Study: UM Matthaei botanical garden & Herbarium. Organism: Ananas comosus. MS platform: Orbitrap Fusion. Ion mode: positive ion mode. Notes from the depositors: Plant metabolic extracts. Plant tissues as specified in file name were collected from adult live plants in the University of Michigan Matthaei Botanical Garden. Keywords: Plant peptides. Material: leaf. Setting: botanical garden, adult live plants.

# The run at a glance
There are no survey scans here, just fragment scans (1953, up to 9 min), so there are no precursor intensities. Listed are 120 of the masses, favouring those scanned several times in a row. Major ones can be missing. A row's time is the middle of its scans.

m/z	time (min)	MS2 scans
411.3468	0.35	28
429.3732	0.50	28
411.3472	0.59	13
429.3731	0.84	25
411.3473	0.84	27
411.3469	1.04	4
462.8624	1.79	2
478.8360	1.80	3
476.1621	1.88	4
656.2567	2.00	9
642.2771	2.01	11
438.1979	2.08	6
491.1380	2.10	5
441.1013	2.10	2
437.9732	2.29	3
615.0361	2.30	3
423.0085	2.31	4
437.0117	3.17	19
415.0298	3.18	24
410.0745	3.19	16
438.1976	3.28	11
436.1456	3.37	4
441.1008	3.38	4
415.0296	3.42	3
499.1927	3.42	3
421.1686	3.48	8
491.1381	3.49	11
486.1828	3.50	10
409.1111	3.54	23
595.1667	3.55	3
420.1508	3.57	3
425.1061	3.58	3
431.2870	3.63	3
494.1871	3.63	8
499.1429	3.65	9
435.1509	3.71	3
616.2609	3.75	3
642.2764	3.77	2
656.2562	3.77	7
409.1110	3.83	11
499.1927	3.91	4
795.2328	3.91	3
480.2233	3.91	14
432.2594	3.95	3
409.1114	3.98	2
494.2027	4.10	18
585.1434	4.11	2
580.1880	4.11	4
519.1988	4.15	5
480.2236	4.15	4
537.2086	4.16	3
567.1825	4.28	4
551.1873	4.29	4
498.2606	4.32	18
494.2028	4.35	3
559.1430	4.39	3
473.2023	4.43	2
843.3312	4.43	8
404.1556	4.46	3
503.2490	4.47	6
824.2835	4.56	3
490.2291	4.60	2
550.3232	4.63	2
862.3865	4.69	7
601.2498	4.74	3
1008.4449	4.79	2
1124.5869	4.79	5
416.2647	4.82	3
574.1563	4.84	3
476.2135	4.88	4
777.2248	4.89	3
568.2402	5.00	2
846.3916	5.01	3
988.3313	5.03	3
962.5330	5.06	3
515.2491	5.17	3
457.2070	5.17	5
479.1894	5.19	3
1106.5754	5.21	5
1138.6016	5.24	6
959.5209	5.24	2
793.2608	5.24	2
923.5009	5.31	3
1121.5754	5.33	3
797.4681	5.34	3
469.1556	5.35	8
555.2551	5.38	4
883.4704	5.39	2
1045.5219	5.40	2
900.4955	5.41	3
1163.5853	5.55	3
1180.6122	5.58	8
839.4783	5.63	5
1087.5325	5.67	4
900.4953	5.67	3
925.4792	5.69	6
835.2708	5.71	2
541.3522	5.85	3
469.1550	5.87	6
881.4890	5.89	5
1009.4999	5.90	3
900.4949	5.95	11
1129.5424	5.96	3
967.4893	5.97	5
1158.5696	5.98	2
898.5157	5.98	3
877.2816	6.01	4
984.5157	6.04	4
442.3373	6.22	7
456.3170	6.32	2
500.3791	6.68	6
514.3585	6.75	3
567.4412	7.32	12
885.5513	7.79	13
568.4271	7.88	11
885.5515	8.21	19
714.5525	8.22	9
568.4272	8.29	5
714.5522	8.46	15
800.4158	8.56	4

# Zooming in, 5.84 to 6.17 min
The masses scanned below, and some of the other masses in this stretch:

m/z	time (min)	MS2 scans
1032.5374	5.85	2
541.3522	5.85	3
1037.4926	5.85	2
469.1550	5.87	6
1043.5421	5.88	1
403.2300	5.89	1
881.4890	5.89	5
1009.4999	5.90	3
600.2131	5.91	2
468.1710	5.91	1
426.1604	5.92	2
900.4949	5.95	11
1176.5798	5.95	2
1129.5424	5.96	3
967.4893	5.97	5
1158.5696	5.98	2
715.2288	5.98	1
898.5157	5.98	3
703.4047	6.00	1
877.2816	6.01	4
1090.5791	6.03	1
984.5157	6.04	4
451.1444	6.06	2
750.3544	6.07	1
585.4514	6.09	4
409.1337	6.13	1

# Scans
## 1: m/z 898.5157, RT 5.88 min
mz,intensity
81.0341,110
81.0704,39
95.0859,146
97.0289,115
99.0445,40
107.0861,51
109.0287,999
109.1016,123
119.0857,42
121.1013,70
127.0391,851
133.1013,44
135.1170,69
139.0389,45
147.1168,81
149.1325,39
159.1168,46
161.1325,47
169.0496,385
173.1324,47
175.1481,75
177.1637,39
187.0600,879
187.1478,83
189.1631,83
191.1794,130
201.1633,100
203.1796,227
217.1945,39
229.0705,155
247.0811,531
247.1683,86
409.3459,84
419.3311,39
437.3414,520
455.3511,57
C46H76NO16+; most likely C46H72O16 as [M+NH4]+. No structure assigned.
Peak formulas, by exact mass: 81.0341 C5H5O+; 95.0859 C7H11+; 97.0289 C5H5O2+; 99.0445 C5H7O2+; 107.0861 C8H11+; 109.0287 C6H5O2+; 109.1016 C8H13+; 119.0857 C9H11+; 121.1013 C9H13+; 133.1013 C10H13+; 135.1170 C10H15+; 139.0389 C7H7O3+; 147.1168 C11H15+; 159.1168 C12H15+; 161.1325 C12H17+; 169.0496 C8H9O4+; 173.1324 C13H17+; 175.1481 C13H19+; 187.0600 C8H11O5+; 187.1478 C14H19+; 189.1631 C14H21+; 191.1794 C14H23+; 201.1633 C15H21+; 203.1796 C15H23+; 229.0705 C10H13O6+; 247.0811 C10H15O7+; 247.1683 C16H23O2+; 409.3459 C29H45O+; 437.3414 C30H45O2+; 455.3511 C30H47O3+

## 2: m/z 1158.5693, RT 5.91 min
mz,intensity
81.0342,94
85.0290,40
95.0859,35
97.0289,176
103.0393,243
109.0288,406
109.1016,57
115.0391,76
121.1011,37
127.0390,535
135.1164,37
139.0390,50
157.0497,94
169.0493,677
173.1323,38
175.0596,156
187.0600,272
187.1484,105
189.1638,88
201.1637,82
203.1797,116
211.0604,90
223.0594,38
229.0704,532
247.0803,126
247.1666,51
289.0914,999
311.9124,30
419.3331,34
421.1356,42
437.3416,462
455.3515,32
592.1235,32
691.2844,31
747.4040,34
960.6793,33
Tentative composition C56H88NO24+. This ion alone may not settle the call.
Peak formulas, by exact mass: 81.0342 C5H5O+; 85.0290 C4H5O2+; 97.0289 C5H5O2+; 103.0393 C4H7O3+; 109.0288 C6H5O2+; 109.1016 C8H13+; 115.0391 C5H7O3+; 139.0390 C7H7O3+; 157.0497 C7H9O4+; 169.0493 C8H9O4+; 175.0596 C7H11O5+; 187.0600 C8H11O5+; 187.1484 C14H19+; 189.1638 C14H21+; 201.1637 C15H21+; 203.1797 C15H23+; 211.0604 C10H11O5+; 229.0704 C10H13O6+; 247.0803 C10H15O7+; 289.0914 C12H17O8+; 421.1356 C17H25O12+; 437.3416 C30H45O2+

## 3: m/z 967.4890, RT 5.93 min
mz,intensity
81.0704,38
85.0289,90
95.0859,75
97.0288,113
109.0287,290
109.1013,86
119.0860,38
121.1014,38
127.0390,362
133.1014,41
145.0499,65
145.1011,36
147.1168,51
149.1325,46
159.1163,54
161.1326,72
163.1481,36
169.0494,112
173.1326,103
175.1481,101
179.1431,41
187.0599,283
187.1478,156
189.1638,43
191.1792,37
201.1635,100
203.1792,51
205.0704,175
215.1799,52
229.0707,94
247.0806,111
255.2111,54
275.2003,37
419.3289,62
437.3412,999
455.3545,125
Ion formula C49H75O19+; adduct and structure open.
Peak formulas, by exact mass: 85.0289 C4H5O2+; 95.0859 C7H11+; 97.0288 C5H5O2+; 109.0287 C6H5O2+; 109.1013 C8H13+; 133.1014 C10H13+; 145.0499 C6H9O4+; 147.1168 C11H15+; 149.1325 C11H17+; 159.1163 C12H15+; 161.1326 C12H17+; 169.0494 C8H9O4+; 173.1326 C13H17+; 175.1481 C13H19+; 179.1431 C12H19O+; 187.0599 C8H11O5+; 187.1478 C14H19+; 189.1638 C14H21+; 201.1635 C15H21+; 203.1792 C15H23+; 205.0704 C8H13O6+; 215.1799 C16H23+; 229.0707 C10H13O6+; 247.0806 C10H15O7+; 255.2111 C19H27+; 437.3412 C30H45O2+; 455.3545 C30H47O3+

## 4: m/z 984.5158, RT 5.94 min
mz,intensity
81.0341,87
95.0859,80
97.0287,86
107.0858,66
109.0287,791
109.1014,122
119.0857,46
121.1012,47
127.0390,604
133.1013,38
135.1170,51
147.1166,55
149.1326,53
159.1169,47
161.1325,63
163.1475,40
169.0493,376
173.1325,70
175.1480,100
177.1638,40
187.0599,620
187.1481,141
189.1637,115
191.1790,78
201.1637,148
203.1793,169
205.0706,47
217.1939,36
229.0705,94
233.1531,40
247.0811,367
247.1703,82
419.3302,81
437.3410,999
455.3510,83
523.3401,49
C49H78NO19+; most likely C49H74O19 as [M+NH4]+. No structure assigned.
Peak formulas, by exact mass: 81.0341 C5H5O+; 95.0859 C7H11+; 97.0287 C5H5O2+; 107.0858 C8H11+; 109.0287 C6H5O2+; 109.1014 C8H13+; 119.0857 C9H11+; 121.1012 C9H13+; 135.1170 C10H15+; 147.1166 C11H15+; 149.1326 C11H17+; 159.1169 C12H15+; 161.1325 C12H17+; 163.1475 C12H19+; 169.0493 C8H9O4+; 173.1325 C13H17+; 175.1480 C13H19+; 177.1638 C13H21+; 187.0599 C8H11O5+; 187.1481 C14H19+; 189.1637 C14H21+; 191.1790 C14H23+; 201.1637 C15H21+; 203.1793 C15H23+; 205.0706 C8H13O6+; 229.0705 C10H13O6+; 233.1531 C15H21O2+; 247.0811 C10H15O7+; 247.1703 C16H23O2+; 419.3302 C30H43O+; 437.3410 C30H45O2+; 455.3510 C30H47O3+

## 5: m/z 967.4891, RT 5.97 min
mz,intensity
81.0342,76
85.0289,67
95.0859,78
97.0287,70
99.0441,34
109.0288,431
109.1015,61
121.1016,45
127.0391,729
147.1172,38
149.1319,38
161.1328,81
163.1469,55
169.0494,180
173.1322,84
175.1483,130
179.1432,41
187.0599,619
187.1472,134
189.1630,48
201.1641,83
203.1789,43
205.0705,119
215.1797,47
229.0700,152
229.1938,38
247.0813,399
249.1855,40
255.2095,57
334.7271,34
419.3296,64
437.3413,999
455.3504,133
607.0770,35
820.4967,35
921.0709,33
Elutes with scan 4, and the two masses fit one molecule, C49H74O19, as [M+NH4]+ there and [M+H]+ here. That would make the ion C49H75O19+.
Peak formulas, by exact mass: 81.0342 C5H5O+; 85.0289 C4H5O2+; 95.0859 C7H11+; 97.0287 C5H5O2+; 109.0288 C6H5O2+; 109.1015 C8H13+; 121.1016 C9H13+; 161.1328 C12H17+; 169.0494 C8H9O4+; 173.1322 C13H17+; 175.1483 C13H19+; 179.1432 C12H19O+; 187.0599 C8H11O5+; 189.1630 C14H21+; 201.1641 C15H21+; 203.1789 C15H23+; 205.0705 C8H13O6+; 215.1797 C16H23+; 229.0700 C10H13O6+; 247.0813 C10H15O7+; 419.3296 C30H43O+; 437.3413 C30H45O2+; 455.3504 C30H47O3+

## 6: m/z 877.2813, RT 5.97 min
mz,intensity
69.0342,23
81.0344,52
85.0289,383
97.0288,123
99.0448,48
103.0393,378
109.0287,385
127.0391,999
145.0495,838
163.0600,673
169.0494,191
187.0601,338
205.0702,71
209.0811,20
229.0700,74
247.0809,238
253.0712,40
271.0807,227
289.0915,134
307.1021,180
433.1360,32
Tentative composition C34H53O26+.
Peak formulas, by exact mass: 81.0344 C5H5O+; 85.0289 C4H5O2+; 97.0288 C5H5O2+; 99.0448 C5H7O2+; 103.0393 C4H7O3+; 109.0287 C6H5O2+; 145.0495 C6H9O4+; 163.0600 C6H11O5+; 169.0494 C8H9O4+; 187.0601 C8H11O5+; 205.0702 C8H13O6+; 229.0700 C10H13O6+; 247.0809 C10H15O7+; 271.0807 C12H15O7+; 289.0915 C12H17O8+; 307.1021 C12H19O9+

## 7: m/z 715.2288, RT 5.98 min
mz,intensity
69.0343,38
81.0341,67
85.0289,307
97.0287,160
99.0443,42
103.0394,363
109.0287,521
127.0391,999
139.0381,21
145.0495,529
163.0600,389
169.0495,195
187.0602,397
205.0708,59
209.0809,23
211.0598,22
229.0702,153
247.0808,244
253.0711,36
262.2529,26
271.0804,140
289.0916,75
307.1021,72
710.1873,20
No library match. Candidate ion formulas, none certain: C28H43O21+, score 0.89. The first would be C28H42O21 as [M+H]+. Assuming C28H43O21+: fragment formulas: 307.1021 C12H19O9+, 289.0916 C12H17O8+, 271.0804 C12H15O7+, 247.0808 C10H15O7+, 229.0702 C10H13O6+, 205.0708 C8H13O6+, 187.0602 C8H11O5+, 169.0495 C8H9O4+, 163.0600 C6H11O5+, 145.0495 C6H9O4+, 109.0287 C6H5O2+, 103.0394 C4H7O3+, 99.0443 C5H7O2+, 97.0287 C5H5O2+, 85.0289 C4H5O2+, 81.0341 C5H5O+.

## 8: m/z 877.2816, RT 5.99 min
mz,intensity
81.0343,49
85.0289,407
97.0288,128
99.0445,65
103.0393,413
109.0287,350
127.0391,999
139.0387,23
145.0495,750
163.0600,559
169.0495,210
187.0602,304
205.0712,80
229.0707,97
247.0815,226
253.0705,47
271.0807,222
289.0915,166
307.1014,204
Tentative composition C34H53O26+.
Peak formulas, by exact mass: 81.0343 C5H5O+; 85.0289 C4H5O2+; 97.0288 C5H5O2+; 99.0445 C5H7O2+; 103.0393 C4H7O3+; 109.0287 C6H5O2+; 145.0495 C6H9O4+; 163.0600 C6H11O5+; 169.0495 C8H9O4+; 187.0602 C8H11O5+; 205.0712 C8H13O6+; 229.0707 C10H13O6+; 247.0815 C10H15O7+; 253.0705 C12H13O6+; 271.0807 C12H15O7+; 289.0915 C12H17O8+; 307.1014 C12H19O9+

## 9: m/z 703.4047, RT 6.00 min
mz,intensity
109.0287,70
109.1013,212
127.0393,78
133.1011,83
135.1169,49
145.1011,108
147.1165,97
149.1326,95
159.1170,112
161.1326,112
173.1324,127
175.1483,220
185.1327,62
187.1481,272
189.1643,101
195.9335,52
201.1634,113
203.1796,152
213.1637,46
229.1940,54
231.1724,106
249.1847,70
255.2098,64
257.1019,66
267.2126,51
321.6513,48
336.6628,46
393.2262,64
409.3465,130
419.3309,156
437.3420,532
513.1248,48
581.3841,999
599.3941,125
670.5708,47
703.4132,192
Tentative composition C39H59O11+.
Peak formulas, by exact mass: 109.0287 C6H5O2+; 109.1013 C8H13+; 133.1011 C10H13+; 135.1169 C10H15+; 145.1011 C11H13+; 147.1165 C11H15+; 149.1326 C11H17+; 159.1170 C12H15+; 161.1326 C12H17+; 173.1324 C13H17+; 175.1483 C13H19+; 185.1327 C14H17+; 187.1481 C14H19+; 189.1643 C14H21+; 201.1634 C15H21+; 203.1796 C15H23+; 213.1637 C16H21+; 249.1847 C16H25O2+; 255.2098 C19H27+; 257.1019 C12H17O6+; 393.2262 C22H33O6+; 409.3465 C29H45O+; 419.3309 C30H43O+; 437.3420 C30H45O2+; 581.3841 C36H53O6+; 599.3941 C36H55O7+; 703.4132 C39H59O11+ precursor

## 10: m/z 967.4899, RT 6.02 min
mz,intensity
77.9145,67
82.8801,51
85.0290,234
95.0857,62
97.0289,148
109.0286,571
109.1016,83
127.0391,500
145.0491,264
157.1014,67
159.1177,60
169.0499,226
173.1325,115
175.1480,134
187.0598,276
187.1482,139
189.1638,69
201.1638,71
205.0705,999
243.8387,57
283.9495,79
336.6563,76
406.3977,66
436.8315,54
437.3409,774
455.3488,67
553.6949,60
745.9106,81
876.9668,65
Appears at about the same time as scan 4, and together they fit one molecule, C49H74O19, as [M+NH4]+ there and [M+H]+ here. So this ion is probably C49H75O19+.
Peak formulas, by exact mass: 85.0290 C4H5O2+; 95.0857 C7H11+; 97.0289 C5H5O2+; 109.0286 C6H5O2+; 109.1016 C8H13+; 145.0491 C6H9O4+; 157.1014 C12H13+; 159.1177 C12H15+; 169.0499 C8H9O4+; 173.1325 C13H17+; 175.1480 C13H19+; 187.0598 C8H11O5+; 187.1482 C14H19+; 189.1638 C14H21+; 201.1638 C15H21+; 205.0705 C8H13O6+; 437.3409 C30H45O2+

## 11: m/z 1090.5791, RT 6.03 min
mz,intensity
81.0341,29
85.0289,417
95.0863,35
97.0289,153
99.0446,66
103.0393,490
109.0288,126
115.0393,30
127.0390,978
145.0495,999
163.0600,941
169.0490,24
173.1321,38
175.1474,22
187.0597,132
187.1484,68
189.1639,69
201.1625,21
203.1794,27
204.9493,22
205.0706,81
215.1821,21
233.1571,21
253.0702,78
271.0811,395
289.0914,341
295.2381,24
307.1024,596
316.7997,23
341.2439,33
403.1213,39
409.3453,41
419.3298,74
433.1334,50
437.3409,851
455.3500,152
C53H88NO22+; most likely C53H84O22 as [M+NH4]+. No structure assigned.
Peak formulas, by exact mass: 85.0289 C4H5O2+; 97.0289 C5H5O2+; 99.0446 C5H7O2+; 103.0393 C4H7O3+; 109.0288 C6H5O2+; 145.0495 C6H9O4+; 163.0600 C6H11O5+; 187.0597 C8H11O5+; 187.1484 C14H19+; 189.1639 C14H21+; 205.0706 C8H13O6+; 253.0702 C12H13O6+; 271.0811 C12H15O7+; 289.0914 C12H17O8+; 307.1024 C12H19O9+; 409.3453 C29H45O+; 419.3298 C30H43O+; 433.1334 C18H25O12+; 437.3409 C30H45O2+; 455.3500 C30H47O3+

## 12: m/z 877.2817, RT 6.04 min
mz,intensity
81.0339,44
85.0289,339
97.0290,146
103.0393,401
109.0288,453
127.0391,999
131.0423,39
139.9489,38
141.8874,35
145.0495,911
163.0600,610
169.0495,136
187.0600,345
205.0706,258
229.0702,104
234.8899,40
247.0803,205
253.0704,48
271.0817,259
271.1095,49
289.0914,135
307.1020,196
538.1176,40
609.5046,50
Tentative composition C34H53O26+.
Peak formulas, by exact mass: 81.0339 C5H5O+; 85.0289 C4H5O2+; 97.0290 C5H5O2+; 103.0393 C4H7O3+; 109.0288 C6H5O2+; 145.0495 C6H9O4+; 163.0600 C6H11O5+; 169.0495 C8H9O4+; 187.0600 C8H11O5+; 205.0706 C8H13O6+; 229.0702 C10H13O6+; 247.0803 C10H15O7+; 253.0704 C12H13O6+; 271.0817 C12H15O7+; 289.0914 C12H17O8+; 307.1020 C12H19O9+

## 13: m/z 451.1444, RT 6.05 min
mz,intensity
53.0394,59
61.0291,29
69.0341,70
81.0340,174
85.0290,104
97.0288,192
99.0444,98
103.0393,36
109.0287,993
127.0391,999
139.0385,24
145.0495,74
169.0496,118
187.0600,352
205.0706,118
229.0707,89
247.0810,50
Ion formula C18H27O13+; adduct and structure open.
Peak formulas, by exact mass: 53.0394 C4H5+; 69.0341 C4H5O+; 81.0340 C5H5O+; 85.0290 C4H5O2+; 97.0288 C5H5O2+; 99.0444 C5H7O2+; 109.0287 C6H5O2+; 145.0495 C6H9O4+; 169.0496 C8H9O4+; 187.0600 C8H11O5+; 205.0706 C8H13O6+; 229.0707 C10H13O6+; 247.0810 C10H15O7+

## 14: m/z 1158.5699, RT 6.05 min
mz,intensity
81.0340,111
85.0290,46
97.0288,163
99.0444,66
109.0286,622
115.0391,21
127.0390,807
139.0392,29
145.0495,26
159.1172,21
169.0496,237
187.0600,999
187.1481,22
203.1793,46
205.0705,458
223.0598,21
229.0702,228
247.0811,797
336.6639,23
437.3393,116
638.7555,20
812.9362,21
Tentative composition C54H89NNaO24+. This ion alone may not settle the call.
Peak formulas, by exact mass: 81.0340 C5H5O+; 85.0290 C4H5O2+; 97.0288 C5H5O2+; 99.0444 C5H7O2+; 109.0286 C6H5O2+; 169.0496 C8H9O4+; 187.0600 C8H11O5+; 203.1793 C15H23+; 205.0705 C8H13O6+; 229.0702 C10H13O6+; 247.0811 C10H15O7+; 437.3393 C28H46NaO2+

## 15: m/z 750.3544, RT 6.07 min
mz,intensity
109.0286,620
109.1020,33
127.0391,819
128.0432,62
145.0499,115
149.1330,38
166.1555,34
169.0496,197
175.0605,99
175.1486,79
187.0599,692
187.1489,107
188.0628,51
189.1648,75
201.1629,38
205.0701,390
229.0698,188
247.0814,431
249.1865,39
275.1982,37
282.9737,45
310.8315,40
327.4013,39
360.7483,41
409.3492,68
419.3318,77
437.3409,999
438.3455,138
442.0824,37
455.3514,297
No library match. No formula scored well. By mass alone: 109.0286 C6H5O2+.

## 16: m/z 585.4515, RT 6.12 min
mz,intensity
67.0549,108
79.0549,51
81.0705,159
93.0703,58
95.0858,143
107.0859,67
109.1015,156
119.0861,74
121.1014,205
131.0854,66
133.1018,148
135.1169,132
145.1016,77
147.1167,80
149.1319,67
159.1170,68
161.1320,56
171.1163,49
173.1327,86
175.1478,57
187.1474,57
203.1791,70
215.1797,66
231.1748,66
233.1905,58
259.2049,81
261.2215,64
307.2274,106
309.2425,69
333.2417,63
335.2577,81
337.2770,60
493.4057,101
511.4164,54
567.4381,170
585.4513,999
Tentative composition C37H61O5+.
Peak formulas, by exact mass: 67.0549 C5H7+; 79.0549 C6H7+; 81.0705 C6H9+; 93.0703 C7H9+; 95.0858 C7H11+; 107.0859 C8H11+; 109.1015 C8H13+; 119.0861 C9H11+; 121.1014 C9H13+; 131.0854 C10H11+; 133.1018 C10H13+; 135.1169 C10H15+; 145.1016 C11H13+; 147.1167 C11H15+; 149.1319 C11H17+; 159.1170 C12H15+; 161.1320 C12H17+; 171.1163 C13H15+; 173.1327 C13H17+; 175.1478 C13H19+; 187.1474 C14H19+; 203.1791 C15H23+; 215.1797 C16H23+; 231.1748 C16H23O+; 233.1905 C16H25O+; 259.2049 C18H27O+; 261.2215 C18H29O+; 307.2274 C19H31O3+; 309.2425 C19H33O3+; 333.2417 C21H33O3+; 335.2577 C21H35O3+; 493.4057 C34H53O2+ loss of C3H8O3; 511.4164 C34H55O3+ loss of C3H6O2; 585.4513 C37H61O5+ precursor

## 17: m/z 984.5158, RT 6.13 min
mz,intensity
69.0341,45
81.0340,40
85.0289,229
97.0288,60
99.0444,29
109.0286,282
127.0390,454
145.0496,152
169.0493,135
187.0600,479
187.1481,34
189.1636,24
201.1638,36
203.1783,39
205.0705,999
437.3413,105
C49H78NO19+; most likely C49H74O19 as [M+NH4]+. No structure assigned.
Peak formulas, by exact mass: 69.0341 C4H5O+; 85.0289 C4H5O2+; 97.0288 C5H5O2+; 109.0286 C6H5O2+; 145.0496 C6H9O4+; 169.0493 C8H9O4+; 187.0600 C8H11O5+; 205.0705 C8H13O6+; 437.3413 C30H45O2+

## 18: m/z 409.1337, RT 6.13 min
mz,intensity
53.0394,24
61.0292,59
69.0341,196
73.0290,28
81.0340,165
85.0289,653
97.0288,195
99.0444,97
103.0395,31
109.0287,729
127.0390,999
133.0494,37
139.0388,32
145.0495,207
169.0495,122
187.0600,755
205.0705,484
Ion formula C16H25O12+; adduct and structure open. Class: Organooxygen compounds.
Peak formulas, by exact mass: 61.0292 C2H5O2+; 69.0341 C4H5O+; 81.0340 C5H5O+; 85.0289 C4H5O2+; 97.0288 C5H5O2+; 99.0444 C5H7O2+; 109.0287 C6H5O2+; 145.0495 C6H9O4+; 169.0495 C8H9O4+; 187.0600 C8H11O5+; 205.0705 C8H13O6+

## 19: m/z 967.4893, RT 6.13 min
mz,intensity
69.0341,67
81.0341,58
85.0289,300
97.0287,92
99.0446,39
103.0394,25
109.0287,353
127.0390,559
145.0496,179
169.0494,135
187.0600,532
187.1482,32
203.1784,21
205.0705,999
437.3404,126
Appears at about the same time as scan 4, and together they fit one molecule, C49H74O19, as [M+NH4]+ there and [M+H]+ here. That would make the ion C49H75O19+.
Peak formulas, by exact mass: 69.0341 C4H5O+; 81.0341 C5H5O+; 85.0289 C4H5O2+; 97.0287 C5H5O2+; 109.0287 C6H5O2+; 145.0496 C6H9O4+; 169.0494 C8H9O4+; 187.0600 C8H11O5+; 205.0705 C8H13O6+; 437.3404 C30H45O2+

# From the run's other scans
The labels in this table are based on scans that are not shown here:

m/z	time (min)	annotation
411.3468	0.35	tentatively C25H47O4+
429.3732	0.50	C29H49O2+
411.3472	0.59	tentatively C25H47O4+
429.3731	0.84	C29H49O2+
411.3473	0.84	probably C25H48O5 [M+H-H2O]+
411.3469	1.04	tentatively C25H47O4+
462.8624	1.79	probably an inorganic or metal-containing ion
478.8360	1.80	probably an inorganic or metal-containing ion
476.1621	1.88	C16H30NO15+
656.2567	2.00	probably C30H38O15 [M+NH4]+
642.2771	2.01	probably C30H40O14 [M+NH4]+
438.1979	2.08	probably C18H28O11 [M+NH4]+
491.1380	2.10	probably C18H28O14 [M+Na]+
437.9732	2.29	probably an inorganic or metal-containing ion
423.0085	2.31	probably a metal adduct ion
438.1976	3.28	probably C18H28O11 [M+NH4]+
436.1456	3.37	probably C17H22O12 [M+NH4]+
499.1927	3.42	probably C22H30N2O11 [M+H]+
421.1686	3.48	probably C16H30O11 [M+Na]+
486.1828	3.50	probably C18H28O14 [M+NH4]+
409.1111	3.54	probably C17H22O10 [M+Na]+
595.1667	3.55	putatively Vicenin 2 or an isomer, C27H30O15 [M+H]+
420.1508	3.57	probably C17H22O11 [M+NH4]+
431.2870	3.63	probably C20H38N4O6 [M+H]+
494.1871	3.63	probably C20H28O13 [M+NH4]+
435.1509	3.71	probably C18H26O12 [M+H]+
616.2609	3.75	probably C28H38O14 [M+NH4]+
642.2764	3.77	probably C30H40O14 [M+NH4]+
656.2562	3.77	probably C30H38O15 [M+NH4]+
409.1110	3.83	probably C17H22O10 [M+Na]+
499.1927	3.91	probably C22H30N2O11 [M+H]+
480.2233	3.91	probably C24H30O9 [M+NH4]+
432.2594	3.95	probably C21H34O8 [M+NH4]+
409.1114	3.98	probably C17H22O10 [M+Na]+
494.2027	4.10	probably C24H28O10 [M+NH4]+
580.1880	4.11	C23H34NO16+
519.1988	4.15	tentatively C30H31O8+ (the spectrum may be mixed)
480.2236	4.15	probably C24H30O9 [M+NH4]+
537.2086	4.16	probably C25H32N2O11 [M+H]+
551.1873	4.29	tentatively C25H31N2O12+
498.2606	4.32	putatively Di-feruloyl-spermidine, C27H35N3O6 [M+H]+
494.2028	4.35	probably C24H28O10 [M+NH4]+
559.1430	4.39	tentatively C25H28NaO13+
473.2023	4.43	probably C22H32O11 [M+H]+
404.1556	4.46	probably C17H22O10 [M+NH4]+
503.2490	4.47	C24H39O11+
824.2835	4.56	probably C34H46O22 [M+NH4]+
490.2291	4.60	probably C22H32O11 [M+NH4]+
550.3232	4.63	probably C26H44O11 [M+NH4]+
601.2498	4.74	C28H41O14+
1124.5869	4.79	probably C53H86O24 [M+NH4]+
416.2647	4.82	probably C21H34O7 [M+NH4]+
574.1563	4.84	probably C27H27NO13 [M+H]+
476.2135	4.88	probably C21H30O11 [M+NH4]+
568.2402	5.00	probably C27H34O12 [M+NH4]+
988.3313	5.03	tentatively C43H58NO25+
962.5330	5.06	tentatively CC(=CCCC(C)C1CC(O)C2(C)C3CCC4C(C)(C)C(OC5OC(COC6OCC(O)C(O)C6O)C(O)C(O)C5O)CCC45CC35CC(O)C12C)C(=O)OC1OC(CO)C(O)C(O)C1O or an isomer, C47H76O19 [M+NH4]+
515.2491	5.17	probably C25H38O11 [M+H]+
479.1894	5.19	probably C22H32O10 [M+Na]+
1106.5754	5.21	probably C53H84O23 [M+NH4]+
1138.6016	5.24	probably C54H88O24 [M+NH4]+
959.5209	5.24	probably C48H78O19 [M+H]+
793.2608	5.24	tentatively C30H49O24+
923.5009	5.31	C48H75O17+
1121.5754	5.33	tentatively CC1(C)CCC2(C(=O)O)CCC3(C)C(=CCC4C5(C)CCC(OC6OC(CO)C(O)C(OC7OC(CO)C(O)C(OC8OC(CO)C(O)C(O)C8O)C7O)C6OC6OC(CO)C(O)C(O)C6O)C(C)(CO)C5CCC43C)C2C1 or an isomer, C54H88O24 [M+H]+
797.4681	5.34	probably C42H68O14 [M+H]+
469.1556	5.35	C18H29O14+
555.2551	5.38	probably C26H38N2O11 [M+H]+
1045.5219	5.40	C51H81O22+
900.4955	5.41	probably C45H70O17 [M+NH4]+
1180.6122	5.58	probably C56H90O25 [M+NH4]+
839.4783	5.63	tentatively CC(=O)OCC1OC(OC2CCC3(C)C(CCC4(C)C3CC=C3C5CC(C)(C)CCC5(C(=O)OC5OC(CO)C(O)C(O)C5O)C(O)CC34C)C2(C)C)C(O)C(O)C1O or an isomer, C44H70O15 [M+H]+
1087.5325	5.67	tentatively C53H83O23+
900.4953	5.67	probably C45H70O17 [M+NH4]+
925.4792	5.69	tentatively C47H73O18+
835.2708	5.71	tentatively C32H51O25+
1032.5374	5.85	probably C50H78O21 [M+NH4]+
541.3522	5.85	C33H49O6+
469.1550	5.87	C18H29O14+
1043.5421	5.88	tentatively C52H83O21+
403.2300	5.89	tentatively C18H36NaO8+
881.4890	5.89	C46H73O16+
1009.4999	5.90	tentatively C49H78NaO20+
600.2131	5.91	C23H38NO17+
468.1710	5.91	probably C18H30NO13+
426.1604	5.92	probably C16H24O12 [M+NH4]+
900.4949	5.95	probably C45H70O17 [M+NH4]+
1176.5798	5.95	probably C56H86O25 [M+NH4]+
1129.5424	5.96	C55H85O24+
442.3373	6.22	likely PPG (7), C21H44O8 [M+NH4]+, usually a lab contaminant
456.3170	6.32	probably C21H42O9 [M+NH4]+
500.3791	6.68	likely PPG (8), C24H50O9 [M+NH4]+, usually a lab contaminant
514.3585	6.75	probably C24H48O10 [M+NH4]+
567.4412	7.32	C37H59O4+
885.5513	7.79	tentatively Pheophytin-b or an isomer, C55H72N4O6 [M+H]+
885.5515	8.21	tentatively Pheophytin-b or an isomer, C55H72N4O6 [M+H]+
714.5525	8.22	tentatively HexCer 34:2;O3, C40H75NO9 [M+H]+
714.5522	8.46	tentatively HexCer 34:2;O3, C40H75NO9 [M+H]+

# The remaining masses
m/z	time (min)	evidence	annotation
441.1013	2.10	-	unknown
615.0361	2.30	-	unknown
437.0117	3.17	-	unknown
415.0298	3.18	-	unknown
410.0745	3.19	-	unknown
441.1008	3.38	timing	probably [M+Na]+ of the molecule that gives 436.1456 (C17H22O12)
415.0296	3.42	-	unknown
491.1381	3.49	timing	probably [M+Na]+ of the molecule that gives 486.1828 (C18H28O14)
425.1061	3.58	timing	probably [M+Na]+ of the molecule that gives 420.1508 (C17H22O11)
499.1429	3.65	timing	probably [M+Na]+ of the molecule that gives 494.1871 (C20H28O13)
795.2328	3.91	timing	probably [2M+Na]+ of the molecule that gives 409.1110 (C17H22O10)
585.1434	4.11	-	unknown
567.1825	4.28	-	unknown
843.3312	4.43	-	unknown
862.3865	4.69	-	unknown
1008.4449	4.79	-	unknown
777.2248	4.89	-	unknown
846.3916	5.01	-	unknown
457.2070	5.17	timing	probably [M+H]+ of the molecule that gives 479.1894 (C22H32O10)
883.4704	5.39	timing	probably [M+H]+ of the molecule that gives 900.4955 (C45H70O17)
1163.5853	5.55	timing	probably [M+H]+ of the molecule that gives 1180.6122 (C56H90O25)
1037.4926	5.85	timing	probably [M+Na]+ of the molecule that gives 1032.5374 (C50H78O21)
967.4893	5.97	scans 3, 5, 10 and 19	probably C49H74O19 [M+H]+
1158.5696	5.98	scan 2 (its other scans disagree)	tentatively C56H88NO24+
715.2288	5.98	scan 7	unknown
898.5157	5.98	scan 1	probably C46H72O16 [M+NH4]+
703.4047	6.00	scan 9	tentatively C39H59O11+
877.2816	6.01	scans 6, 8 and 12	tentatively C34H53O26+
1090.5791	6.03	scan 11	probably C53H84O22 [M+NH4]+
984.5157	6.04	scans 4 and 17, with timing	probably [M+NH4]+ of the molecule that gives 967.4893 (C49H74O19)
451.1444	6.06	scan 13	C18H27O13+
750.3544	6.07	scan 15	unknown
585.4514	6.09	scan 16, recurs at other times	tentatively C37H61O5+ (perhaps background, or a peak's tail)
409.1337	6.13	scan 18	C16H25O12+
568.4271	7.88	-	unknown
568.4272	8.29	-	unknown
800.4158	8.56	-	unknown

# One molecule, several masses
- At 3.37 min, 2 masses probably come from one molecule, C17H22O12: 436.1456 [M+NH4]+ and 441.1008 [M+Na]+.
- At 3.50 min, 2 masses probably come from one molecule, C18H28O14: 486.1828 [M+NH4]+ and 491.1381 [M+Na]+.
- At 3.57 min, 2 masses probably come from one molecule, C17H22O11: 420.1508 [M+NH4]+ and 425.1061 [M+Na]+.
- At 3.63 min, 2 masses probably come from one molecule, C20H28O13: 494.1871 [M+NH4]+ and 499.1429 [M+Na]+.
- At 3.83 min, 2 masses probably come from one molecule, C17H22O10: 409.1110 [M+Na]+ and 795.2328 [2M+Na]+.
- At 5.19 min, 2 masses probably come from one molecule, C22H32O10: 479.1894 [M+Na]+ and 457.2070 [M+H]+.
- At 5.41 min, 2 masses probably come from one molecule, C45H70O17: 900.4955 [M+NH4]+ and 883.4704 [M+H]+.
- At 5.58 min, 2 masses probably come from one molecule, C56H90O25: 1180.6122 [M+NH4]+ and 1163.5853 [M+H]+.
- At 5.85 min, 2 masses probably come from one molecule, C50H78O21: 1032.5374 [M+NH4]+ and 1037.4926 [M+Na]+.
- At 5.97 min, 2 masses probably come from one molecule, C49H74O19: 967.4893 [M+H]+ and 984.5157 [M+NH4]+.